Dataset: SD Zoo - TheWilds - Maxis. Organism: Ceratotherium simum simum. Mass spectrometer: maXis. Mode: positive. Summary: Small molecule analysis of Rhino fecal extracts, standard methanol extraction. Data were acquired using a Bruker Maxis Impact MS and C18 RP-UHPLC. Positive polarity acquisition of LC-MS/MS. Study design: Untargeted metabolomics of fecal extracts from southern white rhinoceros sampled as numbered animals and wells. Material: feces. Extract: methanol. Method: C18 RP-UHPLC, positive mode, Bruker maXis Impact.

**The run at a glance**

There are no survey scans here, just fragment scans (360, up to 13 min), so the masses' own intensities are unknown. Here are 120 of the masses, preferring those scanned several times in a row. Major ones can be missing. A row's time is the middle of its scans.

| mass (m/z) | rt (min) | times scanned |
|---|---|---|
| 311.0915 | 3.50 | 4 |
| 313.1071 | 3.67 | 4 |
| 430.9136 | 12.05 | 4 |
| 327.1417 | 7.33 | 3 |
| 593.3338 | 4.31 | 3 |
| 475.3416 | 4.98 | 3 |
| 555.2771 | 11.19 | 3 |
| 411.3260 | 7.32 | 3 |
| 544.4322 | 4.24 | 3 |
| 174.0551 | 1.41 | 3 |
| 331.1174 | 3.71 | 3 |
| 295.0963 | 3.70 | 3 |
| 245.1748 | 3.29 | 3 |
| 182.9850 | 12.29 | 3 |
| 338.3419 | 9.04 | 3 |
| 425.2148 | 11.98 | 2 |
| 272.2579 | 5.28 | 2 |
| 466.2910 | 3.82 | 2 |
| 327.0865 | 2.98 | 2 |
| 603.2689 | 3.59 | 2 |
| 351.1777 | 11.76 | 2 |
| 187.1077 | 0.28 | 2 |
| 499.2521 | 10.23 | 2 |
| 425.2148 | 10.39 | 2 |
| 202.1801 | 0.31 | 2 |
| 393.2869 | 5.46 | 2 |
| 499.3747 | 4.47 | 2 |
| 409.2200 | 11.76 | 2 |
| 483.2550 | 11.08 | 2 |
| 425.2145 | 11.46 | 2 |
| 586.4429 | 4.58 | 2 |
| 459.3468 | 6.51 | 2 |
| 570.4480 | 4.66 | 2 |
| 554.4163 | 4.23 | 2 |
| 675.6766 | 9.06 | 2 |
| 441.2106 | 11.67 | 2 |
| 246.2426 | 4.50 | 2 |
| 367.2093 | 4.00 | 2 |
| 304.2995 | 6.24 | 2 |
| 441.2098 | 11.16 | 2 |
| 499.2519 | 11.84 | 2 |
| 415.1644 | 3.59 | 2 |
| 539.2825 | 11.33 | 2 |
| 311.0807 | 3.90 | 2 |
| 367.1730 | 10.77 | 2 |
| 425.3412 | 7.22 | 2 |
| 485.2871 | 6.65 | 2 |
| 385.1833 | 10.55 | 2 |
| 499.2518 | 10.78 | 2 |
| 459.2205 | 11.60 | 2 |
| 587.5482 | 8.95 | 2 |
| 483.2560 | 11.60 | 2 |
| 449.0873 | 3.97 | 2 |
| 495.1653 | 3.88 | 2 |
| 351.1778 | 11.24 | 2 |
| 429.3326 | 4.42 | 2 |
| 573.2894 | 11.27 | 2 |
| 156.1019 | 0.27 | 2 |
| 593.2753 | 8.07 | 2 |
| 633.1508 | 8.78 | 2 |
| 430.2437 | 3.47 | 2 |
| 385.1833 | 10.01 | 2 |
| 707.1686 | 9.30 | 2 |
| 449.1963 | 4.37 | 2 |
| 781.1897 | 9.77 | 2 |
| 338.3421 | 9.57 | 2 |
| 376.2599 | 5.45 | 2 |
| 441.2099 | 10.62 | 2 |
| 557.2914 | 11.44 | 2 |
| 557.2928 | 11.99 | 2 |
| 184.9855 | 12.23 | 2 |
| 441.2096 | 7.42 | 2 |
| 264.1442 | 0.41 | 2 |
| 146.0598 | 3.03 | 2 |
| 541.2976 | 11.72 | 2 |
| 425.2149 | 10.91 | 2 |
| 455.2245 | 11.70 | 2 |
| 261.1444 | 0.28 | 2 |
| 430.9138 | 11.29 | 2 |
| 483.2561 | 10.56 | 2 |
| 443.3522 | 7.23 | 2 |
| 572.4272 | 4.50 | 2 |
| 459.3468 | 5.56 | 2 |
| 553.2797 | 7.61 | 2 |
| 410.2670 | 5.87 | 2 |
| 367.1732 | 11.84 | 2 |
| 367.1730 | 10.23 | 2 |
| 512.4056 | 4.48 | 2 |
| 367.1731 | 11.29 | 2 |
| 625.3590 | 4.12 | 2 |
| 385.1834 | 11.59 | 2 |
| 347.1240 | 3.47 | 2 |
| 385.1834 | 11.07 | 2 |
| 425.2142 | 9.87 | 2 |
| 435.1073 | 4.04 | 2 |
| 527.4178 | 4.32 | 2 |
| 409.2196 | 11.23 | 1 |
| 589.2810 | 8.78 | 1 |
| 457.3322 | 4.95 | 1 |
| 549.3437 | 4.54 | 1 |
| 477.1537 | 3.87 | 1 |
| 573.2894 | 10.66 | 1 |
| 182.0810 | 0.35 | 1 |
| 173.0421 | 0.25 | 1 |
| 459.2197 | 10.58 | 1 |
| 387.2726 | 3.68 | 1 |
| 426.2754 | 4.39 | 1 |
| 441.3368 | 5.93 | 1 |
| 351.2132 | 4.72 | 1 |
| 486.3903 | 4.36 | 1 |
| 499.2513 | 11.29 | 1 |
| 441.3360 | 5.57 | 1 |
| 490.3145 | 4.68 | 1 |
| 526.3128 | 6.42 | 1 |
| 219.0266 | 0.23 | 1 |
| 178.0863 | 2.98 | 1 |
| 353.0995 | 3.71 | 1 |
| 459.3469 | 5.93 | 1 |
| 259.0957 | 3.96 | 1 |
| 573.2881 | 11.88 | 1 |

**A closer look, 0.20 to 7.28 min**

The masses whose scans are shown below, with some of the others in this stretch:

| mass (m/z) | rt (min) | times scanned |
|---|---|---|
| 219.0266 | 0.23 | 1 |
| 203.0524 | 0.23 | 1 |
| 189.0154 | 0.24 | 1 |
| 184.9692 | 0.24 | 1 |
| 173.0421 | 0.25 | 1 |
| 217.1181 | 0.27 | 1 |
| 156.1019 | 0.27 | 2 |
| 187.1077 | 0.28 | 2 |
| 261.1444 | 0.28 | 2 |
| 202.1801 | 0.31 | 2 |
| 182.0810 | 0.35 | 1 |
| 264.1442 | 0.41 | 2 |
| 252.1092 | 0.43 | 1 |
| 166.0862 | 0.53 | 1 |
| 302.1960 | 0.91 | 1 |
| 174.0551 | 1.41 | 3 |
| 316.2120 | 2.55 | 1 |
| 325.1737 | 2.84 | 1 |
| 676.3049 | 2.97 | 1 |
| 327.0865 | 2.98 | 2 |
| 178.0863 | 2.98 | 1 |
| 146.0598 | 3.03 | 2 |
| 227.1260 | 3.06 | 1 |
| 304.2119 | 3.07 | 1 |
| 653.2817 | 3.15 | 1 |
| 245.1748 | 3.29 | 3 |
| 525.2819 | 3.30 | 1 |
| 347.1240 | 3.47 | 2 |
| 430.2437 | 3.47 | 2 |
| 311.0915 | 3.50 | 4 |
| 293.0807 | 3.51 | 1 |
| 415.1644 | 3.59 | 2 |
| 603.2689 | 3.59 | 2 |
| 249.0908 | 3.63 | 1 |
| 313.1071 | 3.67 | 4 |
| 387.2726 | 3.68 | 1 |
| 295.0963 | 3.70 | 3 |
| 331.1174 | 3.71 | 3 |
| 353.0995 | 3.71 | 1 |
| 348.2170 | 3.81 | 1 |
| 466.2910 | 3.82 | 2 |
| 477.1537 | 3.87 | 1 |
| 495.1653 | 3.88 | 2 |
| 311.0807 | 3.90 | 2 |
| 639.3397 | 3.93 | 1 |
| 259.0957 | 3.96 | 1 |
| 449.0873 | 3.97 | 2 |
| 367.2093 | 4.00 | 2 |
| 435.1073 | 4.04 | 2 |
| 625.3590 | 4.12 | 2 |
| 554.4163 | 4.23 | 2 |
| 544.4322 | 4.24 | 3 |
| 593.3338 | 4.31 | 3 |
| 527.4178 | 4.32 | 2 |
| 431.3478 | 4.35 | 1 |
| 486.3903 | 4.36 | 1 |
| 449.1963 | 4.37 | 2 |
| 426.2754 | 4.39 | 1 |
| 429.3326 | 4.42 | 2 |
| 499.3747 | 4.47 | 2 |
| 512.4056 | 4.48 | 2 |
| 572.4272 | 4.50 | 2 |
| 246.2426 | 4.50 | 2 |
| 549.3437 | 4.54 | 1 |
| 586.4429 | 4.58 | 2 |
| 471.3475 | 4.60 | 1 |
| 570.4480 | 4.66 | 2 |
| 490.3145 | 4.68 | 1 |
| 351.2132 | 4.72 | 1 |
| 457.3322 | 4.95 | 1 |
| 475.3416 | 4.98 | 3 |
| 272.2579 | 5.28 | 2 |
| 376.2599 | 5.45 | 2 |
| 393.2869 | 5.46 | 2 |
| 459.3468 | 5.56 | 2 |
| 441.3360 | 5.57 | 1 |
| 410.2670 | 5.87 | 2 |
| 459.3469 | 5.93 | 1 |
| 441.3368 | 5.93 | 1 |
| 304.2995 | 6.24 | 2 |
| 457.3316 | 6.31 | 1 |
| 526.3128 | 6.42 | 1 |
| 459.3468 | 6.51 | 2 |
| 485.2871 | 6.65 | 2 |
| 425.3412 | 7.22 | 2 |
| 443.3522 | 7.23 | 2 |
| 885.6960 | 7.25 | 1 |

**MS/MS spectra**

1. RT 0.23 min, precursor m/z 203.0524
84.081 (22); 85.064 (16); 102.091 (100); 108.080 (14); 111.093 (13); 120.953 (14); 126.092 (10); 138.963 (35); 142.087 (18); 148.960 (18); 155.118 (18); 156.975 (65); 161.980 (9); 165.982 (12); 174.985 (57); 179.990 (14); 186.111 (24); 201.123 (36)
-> Reads as inorganic or metal-containing ion. This scan alone may not settle the call.

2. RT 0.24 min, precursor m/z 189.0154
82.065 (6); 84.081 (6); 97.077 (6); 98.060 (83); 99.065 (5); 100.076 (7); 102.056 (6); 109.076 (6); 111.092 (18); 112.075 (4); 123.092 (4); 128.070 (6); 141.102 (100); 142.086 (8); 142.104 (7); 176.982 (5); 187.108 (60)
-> Not annotated.

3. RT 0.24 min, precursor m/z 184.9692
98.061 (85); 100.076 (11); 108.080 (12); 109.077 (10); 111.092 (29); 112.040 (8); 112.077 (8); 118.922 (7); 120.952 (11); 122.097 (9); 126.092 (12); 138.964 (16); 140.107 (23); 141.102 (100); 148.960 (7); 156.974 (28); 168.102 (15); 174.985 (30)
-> Reads as inorganic or metal-containing ion. This scan alone may not settle the call.

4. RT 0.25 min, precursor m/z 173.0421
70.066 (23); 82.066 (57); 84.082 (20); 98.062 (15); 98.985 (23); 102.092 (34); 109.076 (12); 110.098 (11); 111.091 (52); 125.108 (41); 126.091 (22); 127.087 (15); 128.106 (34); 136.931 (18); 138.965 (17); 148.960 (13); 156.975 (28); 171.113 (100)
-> Unknown.

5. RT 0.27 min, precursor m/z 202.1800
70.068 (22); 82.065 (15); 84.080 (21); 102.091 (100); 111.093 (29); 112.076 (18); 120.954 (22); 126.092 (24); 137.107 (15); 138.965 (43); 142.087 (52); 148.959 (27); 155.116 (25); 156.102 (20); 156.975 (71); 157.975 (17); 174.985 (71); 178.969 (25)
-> C11H24NO2+; most likely C11H23NO2 as [M+H]+. No structure assigned. Some main peaks are unassigned, so the spectrum may be mixed.

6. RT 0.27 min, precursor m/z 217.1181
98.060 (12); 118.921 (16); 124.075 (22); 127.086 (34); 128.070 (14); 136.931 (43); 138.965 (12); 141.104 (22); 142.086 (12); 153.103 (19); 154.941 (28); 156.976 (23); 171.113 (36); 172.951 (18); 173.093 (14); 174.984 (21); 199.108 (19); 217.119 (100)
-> C9H17N2O4+; most likely C9H16N2O4 as [M+H]+. No structure assigned.

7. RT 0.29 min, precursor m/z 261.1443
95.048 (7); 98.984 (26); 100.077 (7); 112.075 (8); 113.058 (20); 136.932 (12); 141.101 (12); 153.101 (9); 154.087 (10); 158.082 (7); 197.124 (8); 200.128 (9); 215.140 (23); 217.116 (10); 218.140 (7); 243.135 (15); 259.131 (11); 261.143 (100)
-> Tentative composition C11H21N2O5+.

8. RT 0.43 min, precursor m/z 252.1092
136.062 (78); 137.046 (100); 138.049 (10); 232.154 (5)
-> Tentatively Deoxyadenosine, Nc1ncnc2c1ncn2C1CC(O)C(CO)O1 (C10H13N5O3, [M+H]+).
Fragment ions:
- 136.062 C5H6N5+
- 137.046 C5H5N4O+
Ranked candidates for C10H13N5O3 [M+H]+:
- 0.57 Deoxyadenosine, Nc1ncnc2c1ncn2C1CC(O)C(CO)O1
- 0.04 5'-deoxyadenosine, CC1OC(n2cnc3c(N)ncnc32)C(O)C1O
- 0.04 cordycepin, Nc1ncnc2c1ncn2C1OC(CO)CC1O
- 0.35 other

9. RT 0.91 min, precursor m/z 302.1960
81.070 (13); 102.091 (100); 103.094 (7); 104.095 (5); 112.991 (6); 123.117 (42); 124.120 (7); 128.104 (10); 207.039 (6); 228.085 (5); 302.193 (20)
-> Tentatively CC1(C)CC(OC(=O)CCC(=O)O)CC(C)(C)N1CCO (C15H27NO5, [M+H]+).
Fragment ions:
- 81.070 C6H9+
- 102.091 C5H12NO+
- 123.117 C9H15+
- 302.193 precursor
Ranked candidates for C15H27NO5 [M+H]+:
- 0.65 CC1(C)CC(OC(=O)CCC(=O)O)CC(C)(C)N1CCO
- 0.05 CC1(C)CC(O)CC(C)(C)N1CCOC(=O)CCC(=O)O
- 0.04 CCON1C(C)(C)CC(OC(=O)CCC(=O)O)CC1(C)C
- 0.03 CC(O)N1C(C)(C)CC(OC(=O)CCC(=O)O)CC1(C)C
- 0.23 other

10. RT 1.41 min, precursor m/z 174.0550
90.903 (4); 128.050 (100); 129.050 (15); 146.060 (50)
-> Tentatively 2-quinolinecarboxylic acid, O=C(O)c1ccc2ccccc2n1 (C10H7NO2, [M+H]+). This scan alone may not settle the call.
Fragment ions:
- 128.050 C9H6N+
- 146.060 C9H8NO+
Ranked candidates for C10H7NO2 [M+H]+:
- 0.60 2-quinolinecarboxylic acid, O=C(O)c1ccc2ccccc2n1
- 0.40 other

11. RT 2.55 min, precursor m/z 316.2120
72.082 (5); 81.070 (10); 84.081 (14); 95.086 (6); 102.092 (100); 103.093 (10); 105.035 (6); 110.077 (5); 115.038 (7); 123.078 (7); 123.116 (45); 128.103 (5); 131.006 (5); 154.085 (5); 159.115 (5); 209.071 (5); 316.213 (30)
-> C16H30NO5+; most likely C16H29NO5 as [M+H]+. No structure assigned. This scan alone may not settle the call.
Fragment ions:
- 81.070 C6H9+
- 84.081 C5H10N+
- 95.086 C7H11+
- 102.092 C5H12NO+
- 115.038 C5H7O3+
- 123.116 C9H15+
- 316.213 precursor
Ranked candidates for C16H29NO5 [M+H]+:
- 0.17 COC(=O)CCC(=O)OCCN1C(C)(C)CC(O)CC1(C)C
- 0.04 COC(=O)CCC(=O)OC1CC(C)(C)N(CCO)C(C)(C)C1 (in silico)
- 0.79 other

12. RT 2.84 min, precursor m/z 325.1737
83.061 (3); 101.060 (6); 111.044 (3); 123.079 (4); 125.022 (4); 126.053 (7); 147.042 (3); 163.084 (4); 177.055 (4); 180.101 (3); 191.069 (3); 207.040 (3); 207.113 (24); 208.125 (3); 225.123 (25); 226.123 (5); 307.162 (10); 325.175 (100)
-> Ranked ion formulas (unconfirmed): C14H26N2NaO5+ 0.10. Neutral losses: H2O to 307.162. By mass alone: 111.044 C6H7O2+, 101.060 C5H9O2+, 83.061 C4H7N2+.

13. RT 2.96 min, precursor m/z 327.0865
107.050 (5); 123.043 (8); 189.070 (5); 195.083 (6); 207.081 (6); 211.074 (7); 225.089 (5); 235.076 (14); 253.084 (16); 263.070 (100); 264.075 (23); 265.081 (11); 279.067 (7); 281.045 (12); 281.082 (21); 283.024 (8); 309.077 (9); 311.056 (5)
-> C18H15O6+; most likely C18H14O6 as [M+H]+. No structure assigned.
Fragment ions:
- 107.050 C7H7O+
- 189.070 C15H9+
- 211.074 C14H11O2+
- 235.076 C16H11O2+
- 263.070 C17H11O3+
- 281.045 C16H9O5+
- 281.082 C17H13O4+
- 309.077 C18H13O5+

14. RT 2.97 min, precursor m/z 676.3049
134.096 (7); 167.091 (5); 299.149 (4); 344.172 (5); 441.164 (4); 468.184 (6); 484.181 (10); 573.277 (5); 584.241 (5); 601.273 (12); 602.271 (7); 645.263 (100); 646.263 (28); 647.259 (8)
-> Neutral losses: CH5N to 645.263, C2H5NO2 to 601.273. By mass alone: 134.096 C9H12N+.

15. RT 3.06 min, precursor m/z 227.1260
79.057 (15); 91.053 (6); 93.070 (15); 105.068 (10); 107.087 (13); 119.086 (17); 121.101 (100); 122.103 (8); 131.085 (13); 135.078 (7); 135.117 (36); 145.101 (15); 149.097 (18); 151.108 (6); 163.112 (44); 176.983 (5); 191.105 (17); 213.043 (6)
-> Neutral losses: 2 H2O to 191.105. By mass alone: 151.108 C5H15N2O3+, 135.117 C10H15+, 121.101 C9H13+, 93.070 C7H9+.

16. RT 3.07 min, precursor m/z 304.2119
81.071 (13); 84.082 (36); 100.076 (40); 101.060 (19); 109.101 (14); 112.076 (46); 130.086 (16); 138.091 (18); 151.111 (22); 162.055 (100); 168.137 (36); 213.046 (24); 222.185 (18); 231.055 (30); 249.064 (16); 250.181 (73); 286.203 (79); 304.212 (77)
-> C15H30NO5+; most likely C15H29NO5 as [M+H]+. No structure assigned.

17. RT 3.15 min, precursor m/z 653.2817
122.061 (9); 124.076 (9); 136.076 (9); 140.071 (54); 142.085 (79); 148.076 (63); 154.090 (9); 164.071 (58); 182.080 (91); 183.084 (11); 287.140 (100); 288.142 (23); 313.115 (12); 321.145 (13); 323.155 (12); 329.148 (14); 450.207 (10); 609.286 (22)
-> Tentative composition C33H41N4O10+.
Fragment ions:
- 124.076 C7H10NO+
- 136.076 C8H10NO+
- 140.071 C7H10NO2+
- 148.076 C9H10NO+
- 164.071 C9H10NO2+
- 182.080 C9H12NO3+
- 287.140 C16H19N2O3+
- 313.115 C12H17N4O6+
- 321.145 C16H21N2O5+
- 329.148 C18H21N2O4+

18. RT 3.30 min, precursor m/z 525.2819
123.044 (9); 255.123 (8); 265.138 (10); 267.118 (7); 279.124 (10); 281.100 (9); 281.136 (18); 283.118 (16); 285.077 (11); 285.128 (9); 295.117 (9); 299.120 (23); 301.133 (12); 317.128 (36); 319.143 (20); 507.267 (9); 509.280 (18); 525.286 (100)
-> Unassigned.

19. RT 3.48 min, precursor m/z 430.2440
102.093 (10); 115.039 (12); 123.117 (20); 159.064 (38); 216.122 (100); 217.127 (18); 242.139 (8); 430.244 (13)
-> [M+H]+ of C21H35NO8, probably COC(=O)CCC(=O)OCCN1C(C)(C)CC(OC(=O)CCC(=O)OC)CC1(C)C. Likely class: Carboxylic acids and derivatives.
Fragment ions:
- 115.039 C5H7O3+
- 123.117 C9H15+
- 159.064 C7H11O4+
- 216.122 C10H18NO4+
- 242.139 C12H20NO4+
- 430.244 precursor
Ranked candidates for C21H35NO8 [M+H]+:
- 0.77 COC(=O)CCC(=O)OCCN1C(C)(C)CC(OC(=O)CCC(=O)OC)CC1(C)C
- 0.23 other

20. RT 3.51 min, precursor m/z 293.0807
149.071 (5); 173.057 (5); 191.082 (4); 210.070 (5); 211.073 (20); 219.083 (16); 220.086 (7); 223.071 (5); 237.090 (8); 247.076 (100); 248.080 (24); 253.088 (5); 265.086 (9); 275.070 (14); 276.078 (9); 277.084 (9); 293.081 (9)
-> C18H13O4+; most likely C18H12O4 as [M+H]+. No structure assigned. This scan alone may not settle the call.
Fragment ions:
- 237.090 C16H13O2+
- 247.076 C17H11O2+
- 265.086 C17H13O3+
- 275.070 C18H11O3+
- 293.081 precursor
Ranked candidates for C18H12O4 [M+H]+:
- 0.09 Polyporic acid, O=C1C(O)=C(c2ccccc2)C(=O)C(O)=C1c1ccccc1
- 0.06 Tanshinol A, Cc1coc2c1C(=O)C(=O)c1c-2ccc2c(CO)cccc12
- 0.05 O=C1C(O)=CC2=COC(=O)C3C=CC(c4ccccc4)=C1C23
- 0.03 2,3-bis(4-hydroxyphenyl)cyclohexa-2,5-diene-1,4-dione, O=C1C=CC(=O)C(c2ccc(O)cc2)=C1c1ccc(O)cc1
- 0.77 other

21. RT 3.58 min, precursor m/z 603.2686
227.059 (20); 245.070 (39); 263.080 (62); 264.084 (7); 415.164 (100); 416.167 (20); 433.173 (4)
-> Ranked ion formulas (unconfirmed): C32H40N2NaO8+ 0.11.

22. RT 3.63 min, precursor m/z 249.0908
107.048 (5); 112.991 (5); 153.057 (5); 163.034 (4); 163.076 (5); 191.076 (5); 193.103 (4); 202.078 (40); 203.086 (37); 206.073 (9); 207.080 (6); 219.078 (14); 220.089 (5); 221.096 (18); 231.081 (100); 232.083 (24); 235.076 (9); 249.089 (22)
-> C17H13O2+; most likely C17H12O2 as [M+H]+. No structure assigned.
Fragment ions:
- 202.078 C16H10+•
- 203.086 C16H11+
- 207.080 C15H11O+
- 221.096 C16H13O+
- 231.081 C17H11O+
- 249.089 precursor
Ranked candidates for C17H12O2 [M+H]+:
- 0.08 3,3'-spirobi[indene]-4,4'-diol, Oc1cccc2c1C1(C=C2)C=Cc2cccc(O)c21
- 0.06 10,12-dihydrobenzo[b]xanthen-9-one, O=C1C=Cc2cc3c(cc2C1)Cc1ccccc1O3
- 0.86 other

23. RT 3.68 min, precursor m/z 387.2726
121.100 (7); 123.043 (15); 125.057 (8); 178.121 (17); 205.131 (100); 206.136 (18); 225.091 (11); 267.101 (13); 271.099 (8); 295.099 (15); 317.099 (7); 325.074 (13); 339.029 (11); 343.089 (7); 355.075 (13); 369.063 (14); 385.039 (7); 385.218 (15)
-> Composition C20H36N4NaO2+; not identified further. This scan alone may not settle the call.
Fragment ions:
- 125.057 C5H10NaO2+
- 178.121 C9H17NNaO+
- 205.131 C10H18N2NaO+

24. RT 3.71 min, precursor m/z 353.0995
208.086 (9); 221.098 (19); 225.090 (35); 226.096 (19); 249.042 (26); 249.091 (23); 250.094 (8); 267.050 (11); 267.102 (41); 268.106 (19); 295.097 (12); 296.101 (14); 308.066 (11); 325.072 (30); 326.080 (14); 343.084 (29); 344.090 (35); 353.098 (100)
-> Tentative composition C18H18NaO6+. This scan alone may not settle the call.

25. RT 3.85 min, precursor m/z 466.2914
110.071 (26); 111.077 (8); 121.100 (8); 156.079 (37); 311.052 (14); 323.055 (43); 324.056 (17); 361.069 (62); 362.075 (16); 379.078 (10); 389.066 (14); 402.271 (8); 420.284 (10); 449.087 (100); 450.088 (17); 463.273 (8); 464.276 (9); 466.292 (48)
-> Tentative composition C24H40N3O6+. This scan alone may not settle the call. Some main peaks are unassigned, so the spectrum may be mixed.

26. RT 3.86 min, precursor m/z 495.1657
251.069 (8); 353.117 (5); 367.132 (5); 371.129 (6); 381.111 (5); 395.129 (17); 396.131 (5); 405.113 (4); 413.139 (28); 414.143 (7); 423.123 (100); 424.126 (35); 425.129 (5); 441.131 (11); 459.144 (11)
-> Tentative composition C27H27O9+.
Fragment ions:
- 251.069 C16H11O3+
- 353.117 C24H17O3+
- 367.132 C25H19O3+
- 371.129 C24H19O4+
- 381.111 C25H17O4+
- 395.129 C26H19O4+
- 405.113 C27H17O4+
- 413.139 C26H21O5+
- 423.123 C27H19O5+
- 441.131 C27H21O6+
- 459.144 C27H23O7+

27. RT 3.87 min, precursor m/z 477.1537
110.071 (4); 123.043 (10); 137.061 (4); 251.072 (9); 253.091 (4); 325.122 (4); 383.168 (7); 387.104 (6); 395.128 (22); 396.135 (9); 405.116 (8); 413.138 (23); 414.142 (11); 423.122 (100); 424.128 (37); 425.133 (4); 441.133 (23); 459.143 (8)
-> C27H25O8+; most likely C27H24O8 as [M+H]+. No structure assigned.
Fragment ions:
- 325.122 C23H17O2+
- 395.128 C26H19O4+
- 413.138 C26H21O5+
- 423.122 C27H19O5+
- 441.133 C27H21O6+
- 459.143 C27H23O7+

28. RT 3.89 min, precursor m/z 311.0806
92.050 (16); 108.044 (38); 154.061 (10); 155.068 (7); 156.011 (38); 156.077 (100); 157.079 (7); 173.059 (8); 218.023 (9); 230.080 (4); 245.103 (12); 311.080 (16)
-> [M+H]+ of C12H14N4O4S, probably Sulfadimethoxine, COc1cc(NS(=O)(=O)c2ccc(N)cc2)nc(OC)n1. Likely class: Benzene and substituted derivatives.
Fragment ions:
- 92.050 C6H6N+
- 108.044 C6H6NO+
- 154.061 C6H8N3O2+
- 156.011 C6H6NO2S+
- 156.077 C6H10N3O2+
- 218.023 C6H8N3O4S+
- 245.103 C12H13N4O2+
- 311.080 precursor
Ranked candidates for C12H14N4O4S [M+H]+:
- 0.79 Sulfadimethoxine, COc1cc(NS(=O)(=O)c2ccc(N)cc2)nc(OC)n1
- 0.09 sulphamoprine, COc1cc(OC)nc(NS(=O)(=O)c2ccc(N)cc2)n1
- 0.05 Sulfadoxine, COc1ncnc(NS(=O)(=O)c2ccc(N)cc2)c1OC
- 0.07 other

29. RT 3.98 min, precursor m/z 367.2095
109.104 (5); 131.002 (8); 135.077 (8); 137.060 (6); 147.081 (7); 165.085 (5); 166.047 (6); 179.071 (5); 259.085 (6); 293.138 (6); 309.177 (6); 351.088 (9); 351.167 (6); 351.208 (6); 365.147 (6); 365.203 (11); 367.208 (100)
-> Tentative composition C18H32NaO6+. This scan alone may not settle the call.

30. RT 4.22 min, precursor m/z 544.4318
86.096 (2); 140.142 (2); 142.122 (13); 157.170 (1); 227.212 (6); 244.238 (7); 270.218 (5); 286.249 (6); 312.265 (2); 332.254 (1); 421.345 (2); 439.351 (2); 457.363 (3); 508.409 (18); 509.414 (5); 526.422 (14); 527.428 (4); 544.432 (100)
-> Ion C29H58N3O6+; neutral C29H57N3O6, RDBE 3; structure open.
Fragment ions:
- 86.096 C5H12N+
- 142.122 C8H16NO+
- 157.170 C9H21N2+
- 227.212 C13H27N2O+
- 244.238 C13H30N3O+
- 270.218 C14H28N3O2+
- 286.249 C15H32N3O2+
- 332.254 C16H34N3O4+
- 439.351 C25H47N2O4+
- 457.363 C25H49N2O5+
- 508.409 C29H54N3O4+
- 526.422 C29H56N3O5+
- 544.432 precursor

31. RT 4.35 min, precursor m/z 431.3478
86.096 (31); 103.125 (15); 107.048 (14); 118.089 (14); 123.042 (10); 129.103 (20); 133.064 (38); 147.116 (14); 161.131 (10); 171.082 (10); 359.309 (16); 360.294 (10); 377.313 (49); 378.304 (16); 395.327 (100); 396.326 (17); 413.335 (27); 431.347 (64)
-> C23H47N2O5+; most likely C23H46N2O5 as [M+H]+. No structure assigned.
Fragment ions:
- 86.096 C5H12N+
- 107.048 C7H7O+
- 129.103 C6H13N2O+
- 133.064 C9H9O+
- 147.116 C11H15+
- 395.327 C23H43N2O3+
- 413.335 C23H45N2O4+
- 431.347 precursor

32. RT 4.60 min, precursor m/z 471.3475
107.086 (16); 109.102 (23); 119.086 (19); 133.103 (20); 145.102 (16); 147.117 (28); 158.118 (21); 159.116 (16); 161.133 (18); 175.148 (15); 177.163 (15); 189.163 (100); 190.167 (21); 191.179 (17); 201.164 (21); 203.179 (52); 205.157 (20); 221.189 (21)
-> Composition C30H47O4+; not identified further. Likely class: Prenol lipids.
Fragment ions:
- 107.086 C8H11+
- 109.102 C8H13+
- 119.086 C9H11+
- 145.102 C11H13+
- 147.117 C11H15+
- 161.133 C12H17+
- 175.148 C13H19+
- 177.163 C13H21+
- 189.163 C14H21+
- 191.179 C14H23+
- 201.164 C15H21+
- 203.179 C15H23+
- 205.157 C14H21O+
- 221.189 C15H25O+

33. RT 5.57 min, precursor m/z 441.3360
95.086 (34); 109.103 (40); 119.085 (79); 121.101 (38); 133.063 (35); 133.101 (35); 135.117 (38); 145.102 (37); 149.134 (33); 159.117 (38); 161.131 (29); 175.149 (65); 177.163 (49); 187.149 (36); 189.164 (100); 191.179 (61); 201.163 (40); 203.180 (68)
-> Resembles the [M+H-H2O]+ spectrum of arjunic acid (CC1(C)CCC2(C(=O)O)CCC3(C)C(=CCC4C5(C)CC(O)C(O)C(C)(C)C5CCC43C)C2C1O, m/z 471.3469); the precursor differs by -CH2O. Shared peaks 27, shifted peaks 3. Ion formula C29H45O3+. The scaffold is a hypothesis.
Fragment ions:
- 95.086 C7H11+
- 119.085 C9H11+
- 121.101 C9H13+
- 133.101 C10H13+
- 135.117 C10H15+
- 145.102 C11H13+
- 159.117 C12H15+
- 175.149 C13H19+
- 177.163 C13H21+
- 189.164 C14H21+
- 191.179 C14H23+
- 201.163 C15H21+
- 203.180 C15H23+

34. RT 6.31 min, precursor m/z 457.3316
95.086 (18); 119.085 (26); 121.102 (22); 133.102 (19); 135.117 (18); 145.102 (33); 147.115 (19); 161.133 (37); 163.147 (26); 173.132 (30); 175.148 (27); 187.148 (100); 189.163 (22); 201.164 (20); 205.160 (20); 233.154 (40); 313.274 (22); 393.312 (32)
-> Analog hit: Maslinic acid | CC1(C)CCC2(C(=O)O)CCC3(C)C(=CCC4C5(C)CC(O)C(O)C(C)(C)C5CCC43C)C2C1 | [M+H]+ | delta -16.0313 | -CH4. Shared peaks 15, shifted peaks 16. That gives C29H44O4 ([M+H]+). The formula is firmer than the structure.
Fragment ions:
- 95.086 C7H11+
- 119.085 C9H11+
- 121.102 C9H13+
- 133.102 C10H13+
- 135.117 C10H15+
- 145.102 C11H13+
- 161.133 C12H17+
- 163.147 C12H19+
- 173.132 C13H17+
- 175.148 C13H19+
- 187.148 C14H19+
- 189.163 C14H21+
- 201.164 C15H21+
- 205.160 C14H21O+
- 233.154 C15H21O2+

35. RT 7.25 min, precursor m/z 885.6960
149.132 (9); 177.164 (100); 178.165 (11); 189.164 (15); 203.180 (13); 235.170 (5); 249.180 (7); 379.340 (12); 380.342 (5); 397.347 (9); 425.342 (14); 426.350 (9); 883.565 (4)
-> Composition C58H93O6+; not identified further.
Fragment ions:
- 149.132 C11H17+
- 177.164 C13H21+
- 189.164 C14H21+
- 203.180 C15H23+
- 235.170 C15H23O2+
- 397.347 C28H45O+
- 425.342 C29H45O2+

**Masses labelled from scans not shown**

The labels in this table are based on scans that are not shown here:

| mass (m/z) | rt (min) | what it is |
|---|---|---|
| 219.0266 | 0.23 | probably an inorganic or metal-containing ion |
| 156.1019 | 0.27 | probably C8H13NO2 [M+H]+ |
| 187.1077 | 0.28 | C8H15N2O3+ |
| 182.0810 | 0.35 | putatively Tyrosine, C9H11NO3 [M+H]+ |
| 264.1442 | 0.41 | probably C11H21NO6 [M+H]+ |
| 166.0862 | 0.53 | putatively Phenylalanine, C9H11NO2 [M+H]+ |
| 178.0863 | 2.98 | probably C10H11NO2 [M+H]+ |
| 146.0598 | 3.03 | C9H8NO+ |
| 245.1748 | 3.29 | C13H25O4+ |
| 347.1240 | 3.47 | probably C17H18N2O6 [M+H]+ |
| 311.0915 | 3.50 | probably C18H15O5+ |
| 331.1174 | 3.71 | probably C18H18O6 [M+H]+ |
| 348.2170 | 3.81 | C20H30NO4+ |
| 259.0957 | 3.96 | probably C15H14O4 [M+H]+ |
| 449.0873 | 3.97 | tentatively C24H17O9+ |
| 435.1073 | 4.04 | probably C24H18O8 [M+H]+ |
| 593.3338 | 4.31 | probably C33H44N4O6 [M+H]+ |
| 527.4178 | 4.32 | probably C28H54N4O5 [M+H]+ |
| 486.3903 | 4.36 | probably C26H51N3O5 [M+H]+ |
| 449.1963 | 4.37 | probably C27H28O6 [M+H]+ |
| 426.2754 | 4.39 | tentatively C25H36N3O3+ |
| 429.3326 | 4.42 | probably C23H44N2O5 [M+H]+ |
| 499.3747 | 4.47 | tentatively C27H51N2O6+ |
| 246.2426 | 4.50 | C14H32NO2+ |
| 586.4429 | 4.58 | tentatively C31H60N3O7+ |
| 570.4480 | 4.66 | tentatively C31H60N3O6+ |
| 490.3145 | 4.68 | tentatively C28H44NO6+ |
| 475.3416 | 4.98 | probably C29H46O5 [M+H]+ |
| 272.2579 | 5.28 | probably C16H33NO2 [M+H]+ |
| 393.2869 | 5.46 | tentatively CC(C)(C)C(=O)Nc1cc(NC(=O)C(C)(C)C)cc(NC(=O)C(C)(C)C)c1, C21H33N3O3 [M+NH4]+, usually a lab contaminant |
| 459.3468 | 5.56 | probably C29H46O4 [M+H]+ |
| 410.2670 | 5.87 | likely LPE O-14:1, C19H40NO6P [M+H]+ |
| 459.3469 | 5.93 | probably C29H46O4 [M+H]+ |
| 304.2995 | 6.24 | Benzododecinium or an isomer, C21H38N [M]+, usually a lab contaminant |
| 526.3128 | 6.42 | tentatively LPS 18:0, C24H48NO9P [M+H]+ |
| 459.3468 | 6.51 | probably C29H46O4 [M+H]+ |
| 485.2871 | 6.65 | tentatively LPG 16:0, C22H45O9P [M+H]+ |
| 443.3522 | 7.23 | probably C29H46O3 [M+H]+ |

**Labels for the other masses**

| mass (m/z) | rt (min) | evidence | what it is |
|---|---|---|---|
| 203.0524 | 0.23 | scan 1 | probably an inorganic or metal-containing ion |
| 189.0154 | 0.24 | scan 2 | unassigned |
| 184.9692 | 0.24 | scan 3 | probably an inorganic or metal-containing ion |
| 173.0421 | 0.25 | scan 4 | unassigned |
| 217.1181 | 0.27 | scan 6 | probably C9H16N2O4 [M+H]+ |
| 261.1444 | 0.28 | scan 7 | tentatively C11H21N2O5+ |
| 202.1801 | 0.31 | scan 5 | probably C11H23NO2 [M+H]+ (the spectrum may be mixed) |
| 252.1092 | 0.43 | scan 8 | tentatively Deoxyadenosine, C10H13N5O3 [M+H]+ |
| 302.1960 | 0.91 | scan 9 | tentatively CC1(C)CC(OC(=O)CCC(=O)O)CC(C)(C)N1CCO, C15H27NO5 [M+H]+, usually a lab contaminant |
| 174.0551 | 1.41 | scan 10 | tentatively 2-quinolinecarboxylic acid, C10H7NO2 [M+H]+ |
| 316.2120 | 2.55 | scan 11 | probably C16H29NO5 [M+H]+ |
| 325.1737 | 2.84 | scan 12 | unassigned |
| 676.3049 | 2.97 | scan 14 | unassigned |
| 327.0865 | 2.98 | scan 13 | probably C18H14O6 [M+H]+ |
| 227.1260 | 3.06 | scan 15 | unassigned |
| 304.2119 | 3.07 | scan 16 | probably C15H29NO5 [M+H]+ |
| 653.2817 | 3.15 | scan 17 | tentatively C33H41N4O10+ |
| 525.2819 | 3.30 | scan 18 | unassigned |
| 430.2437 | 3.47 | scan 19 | likely COC(=O)CCC(=O)OCCN1C(C)(C)CC(OC(=O)CCC(=O)OC)CC1(C)C, C21H35NO8 [M+H]+, usually a lab contaminant |
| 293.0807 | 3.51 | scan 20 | probably C18H12O4 [M+H]+ |
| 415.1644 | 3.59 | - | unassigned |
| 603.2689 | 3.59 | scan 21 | unassigned |
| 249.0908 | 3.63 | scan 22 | probably C17H12O2 [M+H]+ |
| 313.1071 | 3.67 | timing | probably [M+H-H2O]+ of the molecule that gives 331.1174 (C18H18O6) |
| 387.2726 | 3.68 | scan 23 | probably C20H36N4NaO2+ |
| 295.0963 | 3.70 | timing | probably [M+H-2H2O]+ of the molecule that gives 331.1174 (C18H18O6) |
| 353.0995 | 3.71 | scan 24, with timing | probably [M+Na]+ of the molecule that gives 331.1174 (C18H18O6) |
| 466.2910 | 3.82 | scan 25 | tentatively C24H40N3O6+ (the spectrum may be mixed) |
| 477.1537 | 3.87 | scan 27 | probably C27H24O8 [M+H]+ |
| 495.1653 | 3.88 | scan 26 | tentatively C27H27O9+ |
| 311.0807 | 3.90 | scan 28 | likely Sulfadimethoxine, C12H14N4O4S [M+H]+, often an added standard |
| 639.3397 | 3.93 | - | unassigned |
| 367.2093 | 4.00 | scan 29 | tentatively C18H32NaO6+ |
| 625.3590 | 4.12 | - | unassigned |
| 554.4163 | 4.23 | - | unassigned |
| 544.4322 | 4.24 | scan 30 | C29H58N3O6+ |
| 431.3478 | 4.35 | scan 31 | probably C23H46N2O5 [M+H]+ |
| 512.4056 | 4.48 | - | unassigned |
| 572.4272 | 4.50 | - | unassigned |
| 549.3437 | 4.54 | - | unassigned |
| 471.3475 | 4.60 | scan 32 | C30H47O4+ |
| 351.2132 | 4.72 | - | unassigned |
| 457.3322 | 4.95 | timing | probably [M+H-H2O]+ of the molecule that gives 475.3416 (C29H46O5) |
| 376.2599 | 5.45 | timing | probably [M+H]+ of the molecule that gives 393.2869 (C21H33N3O3), usually a lab contaminant |
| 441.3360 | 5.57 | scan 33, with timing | probably [M+H-H2O]+ of the molecule that gives 459.3468 (C29H46O4) |
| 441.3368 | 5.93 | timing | probably [M+H-H2O]+ of the molecule that gives 459.3469 (C29H46O4) |
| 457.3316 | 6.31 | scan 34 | probably C29H44O4 [M+H]+ |
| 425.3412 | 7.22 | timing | probably [M+H-H2O]+ of the molecule that gives 443.3522 (C29H46O3) |
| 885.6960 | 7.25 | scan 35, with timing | probably [2M+H]+ of the molecule that gives 443.3522 (C29H46O3) |

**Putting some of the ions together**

- At 3.71 min, 4 masses probably come from one molecule, C18H18O6: 331.1174 [M+H]+, 353.0995 [M+Na]+, 313.1071 [M+H-H2O]+ and 295.0963 [M+H-2H2O]+.
- At 4.98 min, 2 masses probably come from one molecule, C29H46O5: 475.3416 [M+H]+ and 457.3322 [M+H-H2O]+.
- At 5.46 min, 2 masses probably come from one molecule, tentatively CC(C)(C)C(=O)Nc1cc(NC(=O)C(C)(C)C)cc(NC(=O)C(C)(C)C)c1 (C21H33N3O3), usually a lab contaminant: 393.2869 [M+NH4]+ and 376.2599 [M+H]+.
- At 5.56 min, 2 masses probably come from one molecule, C29H46O4: 459.3468 [M+H]+ and 441.3360 [M+H-H2O]+.
- At 5.93 min, 2 masses probably come from one molecule, C29H46O4: 459.3469 [M+H]+ and 441.3368 [M+H-H2O]+.
- At 7.23 min, 3 masses probably come from one molecule, C29H46O3: 443.3522 [M+H]+, 425.3412 [M+H-H2O]+ and 885.6960 [2M+H]+.